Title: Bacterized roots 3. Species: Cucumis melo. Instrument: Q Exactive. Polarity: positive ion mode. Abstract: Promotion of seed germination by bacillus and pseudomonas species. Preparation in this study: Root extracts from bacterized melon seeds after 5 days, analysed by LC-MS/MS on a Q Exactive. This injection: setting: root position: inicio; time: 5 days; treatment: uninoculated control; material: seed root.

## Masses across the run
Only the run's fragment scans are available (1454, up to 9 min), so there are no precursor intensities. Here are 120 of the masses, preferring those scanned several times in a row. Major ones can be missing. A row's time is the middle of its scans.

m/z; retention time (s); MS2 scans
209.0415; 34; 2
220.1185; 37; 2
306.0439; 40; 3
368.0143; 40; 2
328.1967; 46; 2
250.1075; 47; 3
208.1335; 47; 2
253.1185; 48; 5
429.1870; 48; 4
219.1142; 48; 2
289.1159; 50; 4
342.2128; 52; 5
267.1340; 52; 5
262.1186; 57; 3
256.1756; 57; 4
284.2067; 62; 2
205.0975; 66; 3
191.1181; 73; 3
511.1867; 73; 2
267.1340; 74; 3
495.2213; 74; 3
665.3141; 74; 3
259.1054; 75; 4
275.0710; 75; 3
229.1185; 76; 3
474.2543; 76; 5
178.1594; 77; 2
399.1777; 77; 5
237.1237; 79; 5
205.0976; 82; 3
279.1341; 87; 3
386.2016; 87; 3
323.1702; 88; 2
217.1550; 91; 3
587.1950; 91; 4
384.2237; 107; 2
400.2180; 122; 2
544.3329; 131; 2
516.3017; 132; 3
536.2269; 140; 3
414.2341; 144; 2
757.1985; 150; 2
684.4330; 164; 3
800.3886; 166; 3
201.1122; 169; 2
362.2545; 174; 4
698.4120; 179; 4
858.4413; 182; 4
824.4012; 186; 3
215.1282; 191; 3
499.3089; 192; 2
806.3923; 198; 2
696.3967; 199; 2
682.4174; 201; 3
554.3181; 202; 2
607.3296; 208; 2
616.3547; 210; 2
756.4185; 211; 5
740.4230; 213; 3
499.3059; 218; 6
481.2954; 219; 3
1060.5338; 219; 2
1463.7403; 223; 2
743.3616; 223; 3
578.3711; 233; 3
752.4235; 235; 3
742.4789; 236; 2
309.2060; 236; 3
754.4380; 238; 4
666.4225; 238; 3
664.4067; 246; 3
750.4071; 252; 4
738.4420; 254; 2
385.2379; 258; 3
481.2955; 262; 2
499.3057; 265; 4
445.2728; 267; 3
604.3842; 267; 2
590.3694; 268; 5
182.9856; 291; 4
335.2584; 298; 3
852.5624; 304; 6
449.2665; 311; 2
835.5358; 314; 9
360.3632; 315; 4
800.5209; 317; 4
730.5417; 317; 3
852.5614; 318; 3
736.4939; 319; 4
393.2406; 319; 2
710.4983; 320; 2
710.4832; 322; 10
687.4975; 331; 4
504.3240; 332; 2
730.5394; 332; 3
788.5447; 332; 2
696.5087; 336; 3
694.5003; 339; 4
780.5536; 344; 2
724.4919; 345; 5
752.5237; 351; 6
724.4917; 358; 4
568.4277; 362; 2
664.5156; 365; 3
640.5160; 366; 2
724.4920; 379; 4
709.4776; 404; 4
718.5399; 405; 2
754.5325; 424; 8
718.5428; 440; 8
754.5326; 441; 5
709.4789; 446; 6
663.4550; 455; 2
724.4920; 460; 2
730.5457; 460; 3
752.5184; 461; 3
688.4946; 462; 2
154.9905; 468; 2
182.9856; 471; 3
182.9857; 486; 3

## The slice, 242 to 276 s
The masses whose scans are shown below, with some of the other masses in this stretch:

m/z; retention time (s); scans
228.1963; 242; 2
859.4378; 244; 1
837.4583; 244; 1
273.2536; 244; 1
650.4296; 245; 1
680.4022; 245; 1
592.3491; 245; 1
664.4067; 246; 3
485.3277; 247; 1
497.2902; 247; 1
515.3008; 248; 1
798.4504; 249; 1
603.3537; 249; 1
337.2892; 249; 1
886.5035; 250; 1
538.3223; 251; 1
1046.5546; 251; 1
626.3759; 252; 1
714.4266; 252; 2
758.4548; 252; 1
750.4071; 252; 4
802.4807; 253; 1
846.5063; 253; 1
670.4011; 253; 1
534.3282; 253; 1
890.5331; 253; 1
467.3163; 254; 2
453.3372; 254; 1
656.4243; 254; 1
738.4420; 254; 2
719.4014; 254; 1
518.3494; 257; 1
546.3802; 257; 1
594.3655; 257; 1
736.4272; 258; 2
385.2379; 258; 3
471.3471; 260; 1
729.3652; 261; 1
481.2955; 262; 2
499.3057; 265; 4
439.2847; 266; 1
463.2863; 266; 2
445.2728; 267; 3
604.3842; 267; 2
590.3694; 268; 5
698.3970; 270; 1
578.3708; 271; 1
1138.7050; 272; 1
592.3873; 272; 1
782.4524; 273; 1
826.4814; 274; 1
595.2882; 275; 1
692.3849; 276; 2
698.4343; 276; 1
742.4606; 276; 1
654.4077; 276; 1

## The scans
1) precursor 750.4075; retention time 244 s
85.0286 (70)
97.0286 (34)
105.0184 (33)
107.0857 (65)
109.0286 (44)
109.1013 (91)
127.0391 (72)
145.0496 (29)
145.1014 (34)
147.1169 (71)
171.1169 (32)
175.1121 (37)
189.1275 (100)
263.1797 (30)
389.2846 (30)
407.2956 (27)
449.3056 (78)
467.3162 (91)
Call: Ion C39H60NO13+, likely [M+NH4]+ of C39H56O13; structure open.
Fragment ions: m/z 85.0286 C4H5O2+; m/z 97.0286 C5H5O2+; m/z 105.0184 C3H5O4+; m/z 107.0857 C8H11+; m/z 109.0286 C6H5O2+; m/z 109.1013 C8H13+; m/z 127.0391 C6H7O3+; m/z 145.0496 C6H9O4+; m/z 145.1014 C11H13+; m/z 147.1169 C11H15+; m/z 171.1169 C13H15+; m/z 175.1121 C12H15O+; m/z 189.1275 C13H17O+; m/z 263.1797 C20H23+; m/z 389.2846 C28H37O+; m/z 407.2956 C28H39O2+; m/z 449.3056 C30H41O3+; m/z 467.3162 C30H43O4+
Candidates for C39H56O13 [M+NH4]+, with the chance of each: CC(C)=CC1CC(C)(O)C2C(CC3(C)C4CC=C5C(CC(OC6OC(COC(=O)CC(=O)O)C(O)C(O)C6O)C(=O)C5(C)C)C4(C)C(=O)CC23C)O1 (in silico), p=0.22; something else, p=0.78

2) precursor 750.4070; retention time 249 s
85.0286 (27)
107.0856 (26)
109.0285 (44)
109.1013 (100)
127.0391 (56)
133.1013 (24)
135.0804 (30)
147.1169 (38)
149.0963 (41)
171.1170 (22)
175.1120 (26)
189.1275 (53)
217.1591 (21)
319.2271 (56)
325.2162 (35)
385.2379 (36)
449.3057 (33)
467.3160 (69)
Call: Ion C39H60NO13+, likely [M+NH4]+ of C39H56O13; structure open. Class: Steroids and steroid derivatives.
Fragment ions: m/z 85.0286 C4H5O2+; m/z 107.0856 C8H11+; m/z 109.0285 C6H5O2+; m/z 109.1013 C8H13+; m/z 127.0391 C6H7O3+; m/z 133.1013 C10H13+; m/z 135.0804 C9H11O+; m/z 147.1169 C11H15+; m/z 149.0963 C10H13O+; m/z 171.1170 C13H15+; m/z 175.1120 C12H15O+; m/z 189.1275 C13H17O+; m/z 217.1591 C15H21O+; m/z 319.2271 C20H31O3+; m/z 325.2162 C22H29O2+; m/z 385.2379 C24H33O4+; m/z 449.3057 C30H41O3+; m/z 467.3160 C30H43O4+
Candidates for C39H56O13 [M+NH4]+, with the chance of each: CC(C)=CC1CC(C)(O)C2C(CC3(C)C4CC=C5C(CC(OC6OC(COC(=O)CC(=O)O)C(O)C(O)C6O)C(=O)C5(C)C)C4(C)C(=O)CC23C)O1 (in silico), p=0.19; something else, p=0.81

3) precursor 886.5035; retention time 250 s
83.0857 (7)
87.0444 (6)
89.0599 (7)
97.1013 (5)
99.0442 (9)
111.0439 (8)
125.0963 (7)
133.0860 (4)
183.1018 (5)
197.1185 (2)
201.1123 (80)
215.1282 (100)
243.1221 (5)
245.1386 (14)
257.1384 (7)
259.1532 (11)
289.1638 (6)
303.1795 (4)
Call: Fragments with one fitting formula: 125.0963 C8H13O+, 111.0439 C6H7O2+, 99.0442 C5H7O2+, 97.1013 C7H13+, 89.0599 C4H9O2+, 87.0444 C4H7O2+, 83.0857 C6H11+.

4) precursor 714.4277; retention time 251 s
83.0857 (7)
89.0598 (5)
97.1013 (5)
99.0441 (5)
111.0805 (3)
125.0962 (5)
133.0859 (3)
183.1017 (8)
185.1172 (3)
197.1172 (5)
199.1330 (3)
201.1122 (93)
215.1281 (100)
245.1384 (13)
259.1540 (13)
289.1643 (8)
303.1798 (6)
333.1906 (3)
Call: Ion C33H64NO15+, likely [M+NH4]+ of C33H60O15; structure open. Class: Carboxylic acids and derivatives.
Fragment ions: m/z 83.0857 C6H11+; m/z 89.0598 C4H9O2+; m/z 97.1013 C7H13+; m/z 99.0441 C5H7O2+; m/z 125.0962 C8H13O+; m/z 183.1017 C10H15O3+; m/z 197.1172 C11H17O3+; m/z 201.1122 C10H17O4+; m/z 215.1281 C11H19O4+; m/z 245.1384 C12H21O5+; m/z 259.1540 C13H23O5+; m/z 289.1643 C14H25O6+; m/z 303.1798 C15H27O6+
Candidates for C33H60O15 [M+NH4]+, with the chance of each: O=C(O)CCCCCCCC(=O)OCCOCCOCCOCCOCCOCCOCCOCCOC(=O)CCCCCCC(=O)O (in silico), p=0.17; something else, p=0.83

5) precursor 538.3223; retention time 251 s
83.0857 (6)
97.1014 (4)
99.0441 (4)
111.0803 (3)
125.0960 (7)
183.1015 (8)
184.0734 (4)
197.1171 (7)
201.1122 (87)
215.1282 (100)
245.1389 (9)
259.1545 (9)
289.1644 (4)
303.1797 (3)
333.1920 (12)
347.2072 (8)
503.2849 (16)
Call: Ion C25H48NO11+, likely [M+NH4]+ of C25H44O11; structure open. Class: Carboxylic acids and derivatives.
Fragment ions: m/z 83.0857 C6H11+; m/z 97.1014 C7H13+; m/z 99.0441 C5H7O2+; m/z 125.0960 C8H13O+; m/z 183.1015 C10H15O3+; m/z 197.1171 C11H17O3+; m/z 201.1122 C10H17O4+; m/z 215.1282 C11H19O4+; m/z 245.1389 C12H21O5+; m/z 259.1545 C13H23O5+; m/z 333.1920 C16H29O7+; m/z 347.2072 C17H31O7+; m/z 503.2849 C25H43O10+
Candidates for C25H44O11 [M+NH4]+, with the chance of each: O=C(O)CCCCCCCC(=O)OCCOCCOCCOCCOC(=O)CCCCCCC(=O)O (in silico), p=0.15; something else, p=0.85

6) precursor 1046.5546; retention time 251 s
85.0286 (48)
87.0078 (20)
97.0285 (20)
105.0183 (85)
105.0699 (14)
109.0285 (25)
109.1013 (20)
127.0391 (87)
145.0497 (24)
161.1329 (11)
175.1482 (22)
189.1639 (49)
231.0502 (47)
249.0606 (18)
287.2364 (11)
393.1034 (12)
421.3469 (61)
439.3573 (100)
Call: Ion C51H84NO21+, likely [M+NH4]+ of C51H80O21; structure open.
Fragment ions: m/z 85.0286 C4H5O2+; m/z 87.0078 C3H3O3+; m/z 97.0285 C5H5O2+; m/z 105.0183 C3H5O4+; m/z 105.0699 C8H9+; m/z 109.0285 C6H5O2+; m/z 109.1013 C8H13+; m/z 127.0391 C6H7O3+; m/z 145.0497 C6H9O4+; m/z 161.1329 C12H17+; m/z 175.1482 C13H19+; m/z 189.1639 C14H21+; m/z 231.0502 C9H11O7+; m/z 249.0606 C9H13O8+; m/z 287.2364 C20H31O+; m/z 393.1034 C15H21O12+; m/z 421.3469 C30H45O+; m/z 439.3573 C30H47O2+

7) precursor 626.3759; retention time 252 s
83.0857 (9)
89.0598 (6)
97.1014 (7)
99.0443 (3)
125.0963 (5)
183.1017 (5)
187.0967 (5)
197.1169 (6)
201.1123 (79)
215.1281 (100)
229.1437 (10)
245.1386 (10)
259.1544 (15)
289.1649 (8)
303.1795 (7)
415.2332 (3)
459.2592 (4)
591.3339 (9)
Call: Ion C29H56NO13+, likely [M+NH4]+ of C29H52O13; structure open. Class: Carboxylic acids and derivatives.
Fragment ions: m/z 83.0857 C6H11+; m/z 89.0598 C4H9O2+; m/z 97.1014 C7H13+; m/z 125.0963 C8H13O+; m/z 183.1017 C10H15O3+; m/z 187.0967 C9H15O4+; m/z 197.1169 C11H17O3+; m/z 201.1123 C10H17O4+; m/z 215.1281 C11H19O4+; m/z 229.1437 C12H21O4+; m/z 245.1386 C12H21O5+; m/z 259.1544 C13H23O5+; m/z 289.1649 C14H25O6+; m/z 303.1795 C15H27O6+
Candidates for C29H52O13 [M+NH4]+, with the chance of each: O=C(O)CCCCCCCC(=O)OCCOCCOCCOCCOCCOCCOC(=O)CCCCCCC(=O)O (in silico), p=0.21; something else, p=0.79

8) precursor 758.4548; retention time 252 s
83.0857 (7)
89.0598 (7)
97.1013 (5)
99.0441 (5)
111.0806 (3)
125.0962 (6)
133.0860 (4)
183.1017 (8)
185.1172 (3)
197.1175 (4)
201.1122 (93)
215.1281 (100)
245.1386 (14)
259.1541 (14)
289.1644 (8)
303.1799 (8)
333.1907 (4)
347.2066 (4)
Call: Ion C35H68NO16+, likely [M+NH4]+ of C35H64O16; structure open. Class: Carboxylic acids and derivatives.
Fragment ions: m/z 83.0857 C6H11+; m/z 89.0598 C4H9O2+; m/z 97.1013 C7H13+; m/z 99.0441 C5H7O2+; m/z 125.0962 C8H13O+; m/z 183.1017 C10H15O3+; m/z 197.1175 C11H17O3+; m/z 201.1122 C10H17O4+; m/z 215.1281 C11H19O4+; m/z 245.1386 C12H21O5+; m/z 259.1541 C13H23O5+; m/z 289.1644 C14H25O6+; m/z 303.1799 C15H27O6+
Candidates for C35H64O16 [M+NH4]+, with the chance of each: O=C(O)CCCCCCCC(=O)OCCOCCOCCOCCOCCOCCOCCOCCOCCOC(=O)CCCCCCC(=O)O (in silico), p=0.15; something else, p=0.85

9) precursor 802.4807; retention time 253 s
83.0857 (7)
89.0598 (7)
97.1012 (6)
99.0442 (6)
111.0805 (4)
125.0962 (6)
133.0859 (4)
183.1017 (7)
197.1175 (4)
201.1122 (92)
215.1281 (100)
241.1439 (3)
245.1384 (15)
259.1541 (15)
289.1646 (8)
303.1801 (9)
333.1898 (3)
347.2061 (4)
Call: Ion C37H72NO17+, likely [M+NH4]+ of C37H68O17; structure open. Class: Carboxylic acids and derivatives.
Fragment ions: m/z 83.0857 C6H11+; m/z 89.0598 C4H9O2+; m/z 97.1012 C7H13+; m/z 99.0442 C5H7O2+; m/z 125.0962 C8H13O+; m/z 183.1017 C10H15O3+; m/z 197.1175 C11H17O3+; m/z 201.1122 C10H17O4+; m/z 215.1281 C11H19O4+; m/z 245.1384 C12H21O5+; m/z 259.1541 C13H23O5+; m/z 289.1646 C14H25O6+; m/z 303.1801 C15H27O6+
Candidates for C37H68O17 [M+NH4]+, with the chance of each: O=C(O)CCCCCCCC(=O)OCCOCCOCCOCCOCCOCCOCCOCCOCCOCCOC(=O)CCCCCCC(=O)O (in silico), p=0.20; something else, p=0.80

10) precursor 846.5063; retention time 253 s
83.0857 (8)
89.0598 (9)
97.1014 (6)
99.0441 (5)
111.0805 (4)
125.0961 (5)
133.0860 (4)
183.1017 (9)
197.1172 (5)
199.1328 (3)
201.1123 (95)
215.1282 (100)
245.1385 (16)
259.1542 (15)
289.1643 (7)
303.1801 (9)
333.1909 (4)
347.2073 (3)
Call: Ion C39H76NO18+, likely [M+NH4]+ of C39H72O18; structure open.
Fragment ions: m/z 83.0857 C6H11+; m/z 89.0598 C4H9O2+; m/z 97.1014 C7H13+; m/z 99.0441 C5H7O2+; m/z 111.0805 C7H11O+; m/z 125.0961 C8H13O+; m/z 183.1017 C10H15O3+; m/z 197.1172 C11H17O3+; m/z 201.1123 C10H17O4+; m/z 215.1282 C11H19O4+; m/z 245.1385 C12H21O5+; m/z 259.1542 C13H23O5+; m/z 289.1643 C14H25O6+; m/z 303.1801 C15H27O6+; m/z 333.1909 C16H29O7+
Candidates for C39H72O18 [M+NH4]+, with the chance of each: O=C(O)CCCCCCCC(=O)OCCOCCOCCOCCOCCOCCOCCOCCOCCOCCOCCOC(=O)CCCCCCC(=O)O (in silico), p=0.22; something else, p=0.78

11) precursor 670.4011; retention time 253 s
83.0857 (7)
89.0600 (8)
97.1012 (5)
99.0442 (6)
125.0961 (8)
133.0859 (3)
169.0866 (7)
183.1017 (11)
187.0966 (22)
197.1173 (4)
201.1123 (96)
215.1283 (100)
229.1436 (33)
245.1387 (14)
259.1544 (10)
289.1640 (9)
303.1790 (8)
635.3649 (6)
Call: Ion C31H60NO14+, likely [M+NH4]+ of C31H56O14; structure open. Class: Carboxylic acids and derivatives.
Fragment ions: m/z 83.0857 C6H11+; m/z 89.0600 C4H9O2+; m/z 97.1012 C7H13+; m/z 99.0442 C5H7O2+; m/z 125.0961 C8H13O+; m/z 169.0866 C9H13O3+; m/z 183.1017 C10H15O3+; m/z 187.0966 C9H15O4+; m/z 201.1123 C10H17O4+; m/z 215.1283 C11H19O4+; m/z 229.1436 C12H21O4+; m/z 245.1387 C12H21O5+; m/z 259.1544 C13H23O5+; m/z 289.1640 C14H25O6+; m/z 635.3649 C31H55O13+
Candidates for C31H56O14 [M+NH4]+, with the chance of each: O=C(O)CCCCCCCC(=O)OCCOCCOCCOCCOCCOCCOCCOC(=O)CCCCCCC(=O)O (in silico), p=0.19; something else, p=0.81

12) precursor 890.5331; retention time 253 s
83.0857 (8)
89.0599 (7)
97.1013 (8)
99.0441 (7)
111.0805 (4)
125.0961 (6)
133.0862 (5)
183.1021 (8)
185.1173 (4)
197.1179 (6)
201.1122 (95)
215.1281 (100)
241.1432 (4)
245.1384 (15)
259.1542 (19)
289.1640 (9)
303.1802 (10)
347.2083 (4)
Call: Tentative composition C41H80NO19+.
Fragment ions: m/z 83.0857 C6H11+; m/z 89.0599 C4H9O2+; m/z 97.1013 C7H13+; m/z 99.0441 C5H7O2+; m/z 111.0805 C7H11O+; m/z 125.0961 C8H13O+; m/z 133.0862 C6H13O3+; m/z 183.1021 C10H15O3+; m/z 185.1173 C10H17O3+; m/z 197.1179 C11H17O3+; m/z 201.1122 C10H17O4+; m/z 215.1281 C11H19O4+; m/z 241.1432 C13H21O4+; m/z 245.1384 C12H21O5+; m/z 259.1542 C13H23O5+; m/z 289.1640 C14H25O6+; m/z 303.1802 C15H27O6+
Candidates for C41H76O19 [M+NH4]+, with the chance of each: O=C(O)CCCCCCCC(=O)OCCOCCOCCOCCOCCOCCOCCOCCOCCOCCOCCOCCOC(=O)CCCCCCC(=O)O (in silico), p=0.13; something else, p=0.87

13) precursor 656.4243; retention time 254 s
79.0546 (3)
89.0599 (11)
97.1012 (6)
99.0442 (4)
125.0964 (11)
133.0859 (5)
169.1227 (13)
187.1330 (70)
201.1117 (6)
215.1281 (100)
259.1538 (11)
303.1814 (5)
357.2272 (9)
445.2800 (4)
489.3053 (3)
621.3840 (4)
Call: Ion C31H62NO13+, likely [M+NH4]+ of C31H58O13; structure open.
Fragment ions: m/z 89.0599 C4H9O2+; m/z 97.1012 C7H13+; m/z 125.0964 C8H13O+; m/z 133.0859 C6H13O3+; m/z 169.1227 C10H17O2+; m/z 187.1330 C10H19O3+; m/z 201.1117 C10H17O4+; m/z 215.1281 C11H19O4+; m/z 259.1538 C13H23O5+; m/z 303.1814 C15H27O6+; m/z 357.2272 C19H33O6+

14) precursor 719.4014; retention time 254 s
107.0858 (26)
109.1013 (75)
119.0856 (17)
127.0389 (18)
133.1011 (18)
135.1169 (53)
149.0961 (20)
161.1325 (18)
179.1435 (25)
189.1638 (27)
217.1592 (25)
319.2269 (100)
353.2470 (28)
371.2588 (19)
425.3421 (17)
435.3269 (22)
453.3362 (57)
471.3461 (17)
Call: Composition C39H59O12+; not identified further. This ion alone may not settle the call.
Fragment ions: m/z 107.0858 C8H11+; m/z 109.1013 C8H13+; m/z 119.0856 C9H11+; m/z 127.0389 C6H7O3+; m/z 133.1011 C10H13+; m/z 135.1169 C10H15+; m/z 149.0961 C10H13O+; m/z 161.1325 C12H17+; m/z 179.1435 C12H19O+; m/z 189.1638 C14H21+; m/z 217.1592 C15H21O+; m/z 319.2269 C20H31O3+; m/z 353.2470 C24H33O2+; m/z 371.2588 C24H35O3+; m/z 425.3421 C29H45O2+; m/z 435.3269 C30H43O2+; m/z 453.3362 C30H45O3+; m/z 471.3461 C30H47O4+

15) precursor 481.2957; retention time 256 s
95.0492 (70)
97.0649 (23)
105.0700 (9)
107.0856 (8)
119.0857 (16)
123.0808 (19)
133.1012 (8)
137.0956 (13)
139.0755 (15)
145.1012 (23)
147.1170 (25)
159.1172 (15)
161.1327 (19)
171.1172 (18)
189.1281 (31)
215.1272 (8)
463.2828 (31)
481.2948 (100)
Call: Composition C30H41O5+; not identified further. Class: Steroids and steroid derivatives.
Fragment ions: m/z 95.0492 C6H7O+; m/z 97.0649 C6H9O+; m/z 105.0700 C8H9+; m/z 107.0856 C8H11+; m/z 119.0857 C9H11+; m/z 123.0808 C8H11O+; m/z 133.1012 C10H13+; m/z 137.0956 C9H13O+; m/z 139.0755 C8H11O2+; m/z 145.1012 C11H13+; m/z 147.1170 C11H15+; m/z 159.1172 C12H15+; m/z 161.1327 C12H17+; m/z 171.1172 C13H15+; m/z 189.1281 C13H17O+; m/z 215.1272 C11H19O4+; m/z 463.2828 C30H39O4+; m/z 481.2948 C30H41O5+ (precursor)

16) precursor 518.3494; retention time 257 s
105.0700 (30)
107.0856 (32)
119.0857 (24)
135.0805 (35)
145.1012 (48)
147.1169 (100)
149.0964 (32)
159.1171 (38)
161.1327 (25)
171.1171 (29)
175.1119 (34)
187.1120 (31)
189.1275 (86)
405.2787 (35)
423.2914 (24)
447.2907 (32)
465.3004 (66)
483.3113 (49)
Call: Ion C30H48NO6+, likely [M+NH4]+ of C30H44O6; structure open.
Fragment ions: m/z 105.0700 C8H9+; m/z 107.0856 C8H11+; m/z 119.0857 C9H11+; m/z 135.0805 C9H11O+; m/z 145.1012 C11H13+; m/z 147.1169 C11H15+; m/z 149.0964 C10H13O+; m/z 159.1171 C12H15+; m/z 161.1327 C12H17+; m/z 171.1171 C13H15+; m/z 175.1119 C12H15O+; m/z 187.1120 C13H15O+; m/z 189.1275 C13H17O+; m/z 405.2787 C28H37O2+; m/z 423.2914 C28H39O3+; m/z 447.2907 C30H39O3+; m/z 465.3004 C30H41O4+; m/z 483.3113 C30H43O5+
Candidates for C30H44O6 [M+NH4]+, with the chance of each: CC(C)C=CC(=O)C(C)(O)C1C(O)CC2(C)C3CC=C4C(CC(O)C(=O)C4(C)C)C3(C)C(=O)CC12C, p=0.26; something else, p=0.74

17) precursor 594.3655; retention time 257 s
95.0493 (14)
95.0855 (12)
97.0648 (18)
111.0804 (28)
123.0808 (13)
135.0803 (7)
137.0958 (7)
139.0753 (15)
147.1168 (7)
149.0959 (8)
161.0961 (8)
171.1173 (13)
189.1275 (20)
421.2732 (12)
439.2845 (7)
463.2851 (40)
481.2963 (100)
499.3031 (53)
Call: Ion C32H52NO9+, likely [M+NH4]+ of C32H48O9; structure open. Class: Steroids and steroid derivatives.
Fragment ions: m/z 95.0493 C6H7O+; m/z 95.0855 C7H11+; m/z 97.0648 C6H9O+; m/z 111.0804 C7H11O+; m/z 123.0808 C8H11O+; m/z 135.0803 C9H11O+; m/z 137.0958 C9H13O+; m/z 139.0753 C8H11O2+; m/z 147.1168 C11H15+; m/z 149.0959 C10H13O+; m/z 161.0961 C11H13O+; m/z 171.1173 C13H15+; m/z 189.1275 C13H17O+; m/z 463.2851 C30H39O4+; m/z 481.2963 C30H41O5+
Candidates for C32H48O9 [M+NH4]+, with the chance of each: CC(=O)OC(C)(C)C=CC(=O)C(C)(O)C1C(O)CC2(C)C3C(O)C=C4C(CC(O)C(O)C4(C)C)C3(C)C(=O)CC12C, p=0.41; CC(=O)OC1C(O)C(C(C)(O)C(=O)C=CC(C)(C)O)C2(C)CC(=O)C3(C)C4CC(O)C(O)C(C)(C)C4=CCC3C12C, p=0.04; something else, p=0.55

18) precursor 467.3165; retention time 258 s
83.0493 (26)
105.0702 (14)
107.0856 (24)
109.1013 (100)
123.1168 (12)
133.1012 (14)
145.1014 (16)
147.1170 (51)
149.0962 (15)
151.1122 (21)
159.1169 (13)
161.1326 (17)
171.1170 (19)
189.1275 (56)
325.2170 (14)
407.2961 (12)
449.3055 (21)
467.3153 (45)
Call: Composition C30H43O4+; not identified further. Class: Steroids and steroid derivatives.
Fragment ions: m/z 83.0493 C5H7O+; m/z 105.0702 C8H9+; m/z 107.0856 C8H11+; m/z 109.1013 C8H13+; m/z 123.1168 C9H15+; m/z 133.1012 C10H13+; m/z 145.1014 C11H13+; m/z 147.1170 C11H15+; m/z 149.0962 C10H13O+; m/z 151.1122 C10H15O+; m/z 159.1169 C12H15+; m/z 161.1326 C12H17+; m/z 171.1170 C13H15+; m/z 189.1275 C13H17O+; m/z 325.2170 C22H29O2+; m/z 407.2961 C28H39O2+; m/z 449.3055 C30H41O3+; m/z 467.3153 C30H43O4+ (precursor)

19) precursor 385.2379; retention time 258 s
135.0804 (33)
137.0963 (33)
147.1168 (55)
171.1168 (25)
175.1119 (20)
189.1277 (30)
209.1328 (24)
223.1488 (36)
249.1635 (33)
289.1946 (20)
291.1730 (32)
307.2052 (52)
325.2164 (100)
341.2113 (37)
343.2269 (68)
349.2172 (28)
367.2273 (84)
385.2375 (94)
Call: Composition C24H33O4+; not identified further. Class: Steroids and steroid derivatives.
Fragment ions: m/z 135.0804 C9H11O+; m/z 137.0963 C9H13O+; m/z 147.1168 C11H15+; m/z 171.1168 C13H15+; m/z 175.1119 C12H15O+; m/z 189.1277 C13H17O+; m/z 209.1328 C16H17+; m/z 223.1488 C17H19+; m/z 249.1635 C19H21+; m/z 289.1946 C22H25+; m/z 307.2052 C22H27O+; m/z 325.2164 C22H29O2+; m/z 341.2113 C22H29O3+; m/z 343.2269 C22H31O3+; m/z 349.2172 C24H29O2+; m/z 367.2273 C24H31O3+; m/z 385.2375 C24H33O4+ (precursor)

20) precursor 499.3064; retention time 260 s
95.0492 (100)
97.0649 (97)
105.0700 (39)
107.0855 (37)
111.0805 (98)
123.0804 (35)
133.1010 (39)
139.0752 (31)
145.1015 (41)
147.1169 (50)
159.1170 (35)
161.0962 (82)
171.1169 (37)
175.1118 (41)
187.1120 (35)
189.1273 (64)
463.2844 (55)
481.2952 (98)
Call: Composition C30H43O6+; not identified further. Class: Steroids and steroid derivatives.
Fragment ions: m/z 95.0492 C6H7O+; m/z 97.0649 C6H9O+; m/z 105.0700 C8H9+; m/z 107.0855 C8H11+; m/z 111.0805 C7H11O+; m/z 123.0804 C8H11O+; m/z 133.1010 C10H13+; m/z 139.0752 C8H11O2+; m/z 145.1015 C11H13+; m/z 147.1169 C11H15+; m/z 159.1170 C12H15+; m/z 161.0962 C11H13O+; m/z 171.1169 C13H15+; m/z 175.1118 C12H15O+; m/z 187.1120 C13H15O+; m/z 189.1273 C13H17O+; m/z 463.2844 C30H39O4+; m/z 481.2952 C30H41O5+

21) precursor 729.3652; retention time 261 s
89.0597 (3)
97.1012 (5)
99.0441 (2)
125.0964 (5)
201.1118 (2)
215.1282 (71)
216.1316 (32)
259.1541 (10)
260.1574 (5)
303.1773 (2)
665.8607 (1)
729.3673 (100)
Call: Fragments with one fitting formula: 125.0964 C8H13O+, 97.1012 C7H13+.

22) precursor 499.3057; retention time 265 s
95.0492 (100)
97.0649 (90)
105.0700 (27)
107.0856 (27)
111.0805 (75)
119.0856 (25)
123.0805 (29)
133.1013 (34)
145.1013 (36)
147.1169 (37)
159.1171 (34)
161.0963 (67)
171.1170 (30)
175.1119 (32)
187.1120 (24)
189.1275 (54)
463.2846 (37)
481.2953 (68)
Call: Composition C30H43O6+; not identified further. Class: Steroids and steroid derivatives.
Fragment ions: m/z 95.0492 C6H7O+; m/z 97.0649 C6H9O+; m/z 105.0700 C8H9+; m/z 107.0856 C8H11+; m/z 111.0805 C7H11O+; m/z 119.0856 C9H11+; m/z 123.0805 C8H11O+; m/z 133.1013 C10H13+; m/z 145.1013 C11H13+; m/z 147.1169 C11H15+; m/z 159.1171 C12H15+; m/z 161.0963 C11H13O+; m/z 171.1170 C13H15+; m/z 175.1119 C12H15O+; m/z 187.1120 C13H15O+; m/z 189.1275 C13H17O+; m/z 463.2846 C30H39O4+; m/z 481.2953 C30H41O5+

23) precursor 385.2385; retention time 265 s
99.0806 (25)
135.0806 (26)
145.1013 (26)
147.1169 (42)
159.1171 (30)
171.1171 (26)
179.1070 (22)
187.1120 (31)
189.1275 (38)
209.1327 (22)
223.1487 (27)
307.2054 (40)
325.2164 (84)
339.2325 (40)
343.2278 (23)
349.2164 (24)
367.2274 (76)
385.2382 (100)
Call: Tentative composition C24H33O4+.
Fragment ions: m/z 99.0806 C6H11O+; m/z 135.0806 C9H11O+; m/z 145.1013 C11H13+; m/z 147.1169 C11H15+; m/z 159.1171 C12H15+; m/z 171.1171 C13H15+; m/z 179.1070 C11H15O2+; m/z 187.1120 C13H15O+; m/z 189.1275 C13H17O+; m/z 209.1327 C16H17+; m/z 223.1487 C17H19+; m/z 307.2054 C22H27O+; m/z 325.2164 C22H29O2+; m/z 339.2325 C23H31O2+; m/z 343.2278 C22H31O3+; m/z 349.2164 C24H29O2+; m/z 367.2274 C24H31O3+; m/z 385.2382 C24H33O4+ (precursor)

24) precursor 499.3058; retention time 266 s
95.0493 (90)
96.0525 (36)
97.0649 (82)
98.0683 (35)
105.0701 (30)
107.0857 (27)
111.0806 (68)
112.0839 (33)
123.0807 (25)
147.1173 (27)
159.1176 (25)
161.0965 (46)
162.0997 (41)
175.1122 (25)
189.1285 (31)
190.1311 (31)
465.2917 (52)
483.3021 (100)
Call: Ion C30H43O6+, likely [M+H]+ of C30H42O6; structure open. Class: Steroids and steroid derivatives.
Fragment ions: m/z 95.0493 C6H7O+; m/z 97.0649 C6H9O+; m/z 105.0701 C8H9+; m/z 107.0857 C8H11+; m/z 111.0806 C7H11O+; m/z 123.0807 C8H11O+; m/z 147.1173 C11H15+; m/z 159.1176 C12H15+; m/z 161.0965 C11H13O+; m/z 175.1122 C12H15O+; m/z 189.1285 C13H17O+
Candidates for C30H42O6 [M+H]+, with the chance of each: C=C(C)C=CC(=O)C(C)(O)C1C(O)CC2(C)C3CC=C4C(CC(O)C(=O)C4(C)C)C3(C)C(=O)CC12C, p=0.14; something else, p=0.86

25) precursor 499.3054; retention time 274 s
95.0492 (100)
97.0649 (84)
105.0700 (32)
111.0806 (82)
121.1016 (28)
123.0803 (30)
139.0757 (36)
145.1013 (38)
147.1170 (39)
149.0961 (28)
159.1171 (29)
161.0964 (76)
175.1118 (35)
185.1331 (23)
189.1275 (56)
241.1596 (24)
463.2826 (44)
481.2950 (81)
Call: Composition C30H43O6+; not identified further. Class: Steroids and steroid derivatives.
Fragment ions: m/z 95.0492 C6H7O+; m/z 97.0649 C6H9O+; m/z 105.0700 C8H9+; m/z 111.0806 C7H11O+; m/z 121.1016 C9H13+; m/z 123.0803 C8H11O+; m/z 139.0757 C8H11O2+; m/z 145.1013 C11H13+; m/z 147.1170 C11H15+; m/z 149.0961 C10H13O+; m/z 159.1171 C12H15+; m/z 161.0964 C11H13O+; m/z 175.1118 C12H15O+; m/z 185.1331 C14H17+; m/z 189.1275 C13H17O+; m/z 241.1596 C17H21O+; m/z 481.2950 C30H41O5+

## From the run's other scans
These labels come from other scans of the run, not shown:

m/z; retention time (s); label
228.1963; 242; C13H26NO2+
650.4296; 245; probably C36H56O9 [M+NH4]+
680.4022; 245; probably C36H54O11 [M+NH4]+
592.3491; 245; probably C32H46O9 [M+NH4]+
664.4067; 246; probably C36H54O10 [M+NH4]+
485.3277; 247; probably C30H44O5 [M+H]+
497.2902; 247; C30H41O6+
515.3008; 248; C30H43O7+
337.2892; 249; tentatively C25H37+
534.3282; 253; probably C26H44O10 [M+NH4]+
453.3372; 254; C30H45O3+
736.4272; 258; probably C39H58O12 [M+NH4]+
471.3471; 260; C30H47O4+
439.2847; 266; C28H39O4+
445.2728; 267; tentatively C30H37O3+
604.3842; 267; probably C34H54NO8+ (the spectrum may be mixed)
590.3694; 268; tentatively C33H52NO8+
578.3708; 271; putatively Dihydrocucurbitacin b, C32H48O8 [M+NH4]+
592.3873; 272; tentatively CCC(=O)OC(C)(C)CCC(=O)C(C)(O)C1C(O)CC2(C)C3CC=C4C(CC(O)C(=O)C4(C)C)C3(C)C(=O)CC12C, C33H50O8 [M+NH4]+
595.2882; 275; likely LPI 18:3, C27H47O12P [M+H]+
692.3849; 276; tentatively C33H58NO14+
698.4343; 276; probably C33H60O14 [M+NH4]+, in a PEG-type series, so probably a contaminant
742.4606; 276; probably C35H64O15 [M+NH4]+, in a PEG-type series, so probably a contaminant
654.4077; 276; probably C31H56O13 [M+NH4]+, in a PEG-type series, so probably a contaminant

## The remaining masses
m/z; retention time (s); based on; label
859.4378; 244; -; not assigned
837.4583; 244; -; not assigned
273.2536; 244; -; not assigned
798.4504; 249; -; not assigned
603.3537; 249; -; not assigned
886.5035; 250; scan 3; not assigned
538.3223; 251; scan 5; probably C25H44O11 [M+NH4]+
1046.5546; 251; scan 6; probably C51H80O21 [M+NH4]+
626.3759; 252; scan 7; probably C29H52O13 [M+NH4]+, in a PEG-type series, so probably a contaminant
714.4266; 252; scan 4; probably C33H60O15 [M+NH4]+, in a PEG-type series, so probably a contaminant
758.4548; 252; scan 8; probably C35H64O16 [M+NH4]+, in a PEG-type series, so probably a contaminant
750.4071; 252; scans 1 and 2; probably C39H56O13 [M+NH4]+
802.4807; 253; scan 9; probably C37H68O17 [M+NH4]+, in a PEG-type series, so probably a contaminant
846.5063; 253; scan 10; probably C39H72O18 [M+NH4]+, in a PEG-type series, so probably a contaminant
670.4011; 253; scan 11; probably C31H56O14 [M+NH4]+, in a PEG-type series, so probably a contaminant
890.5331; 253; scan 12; tentatively C41H80NO19+, in a PEG-type series, so probably a contaminant
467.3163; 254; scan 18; C30H43O4+
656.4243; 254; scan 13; probably C31H58O13 [M+NH4]+
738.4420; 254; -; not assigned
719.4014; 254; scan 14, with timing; probably [M+H]+ of the molecule that gives 736.4272 (C39H58O12)
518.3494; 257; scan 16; probably C30H44O6 [M+NH4]+
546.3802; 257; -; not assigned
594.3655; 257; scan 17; probably C32H48O9 [M+NH4]+
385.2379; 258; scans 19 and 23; C24H33O4+
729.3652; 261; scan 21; not assigned
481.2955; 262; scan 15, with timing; probably [M+H-H2O]+ of the molecule that gives 499.3057 (C30H42O6)
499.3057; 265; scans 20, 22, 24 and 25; probably C30H42O6 [M+H]+
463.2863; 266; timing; probably [M+H-2H2O]+ of the molecule that gives 499.3057 (C30H42O6)
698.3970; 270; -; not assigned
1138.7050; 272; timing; probably [2M+NH4]+ of the molecule that gives 578.3708 (putatively Dihydrocucurbitacin b)
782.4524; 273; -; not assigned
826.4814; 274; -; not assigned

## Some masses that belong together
- At 258 s, 2 masses probably come from one molecule, C39H58O12: 736.4272 [M+NH4]+ and 719.4014 [M+H]+.
- At 265 s, 3 masses probably come from one molecule, C30H42O6: 499.3057 [M+H]+, 481.2955 [M+H-H2O]+ and 463.2863 [M+H-2H2O]+.
- At 271 s, 2 masses probably come from one molecule, putatively Dihydrocucurbitacin b (C32H48O8): 578.3708 [M+NH4]+ and 1138.7050 [2M+NH4]+.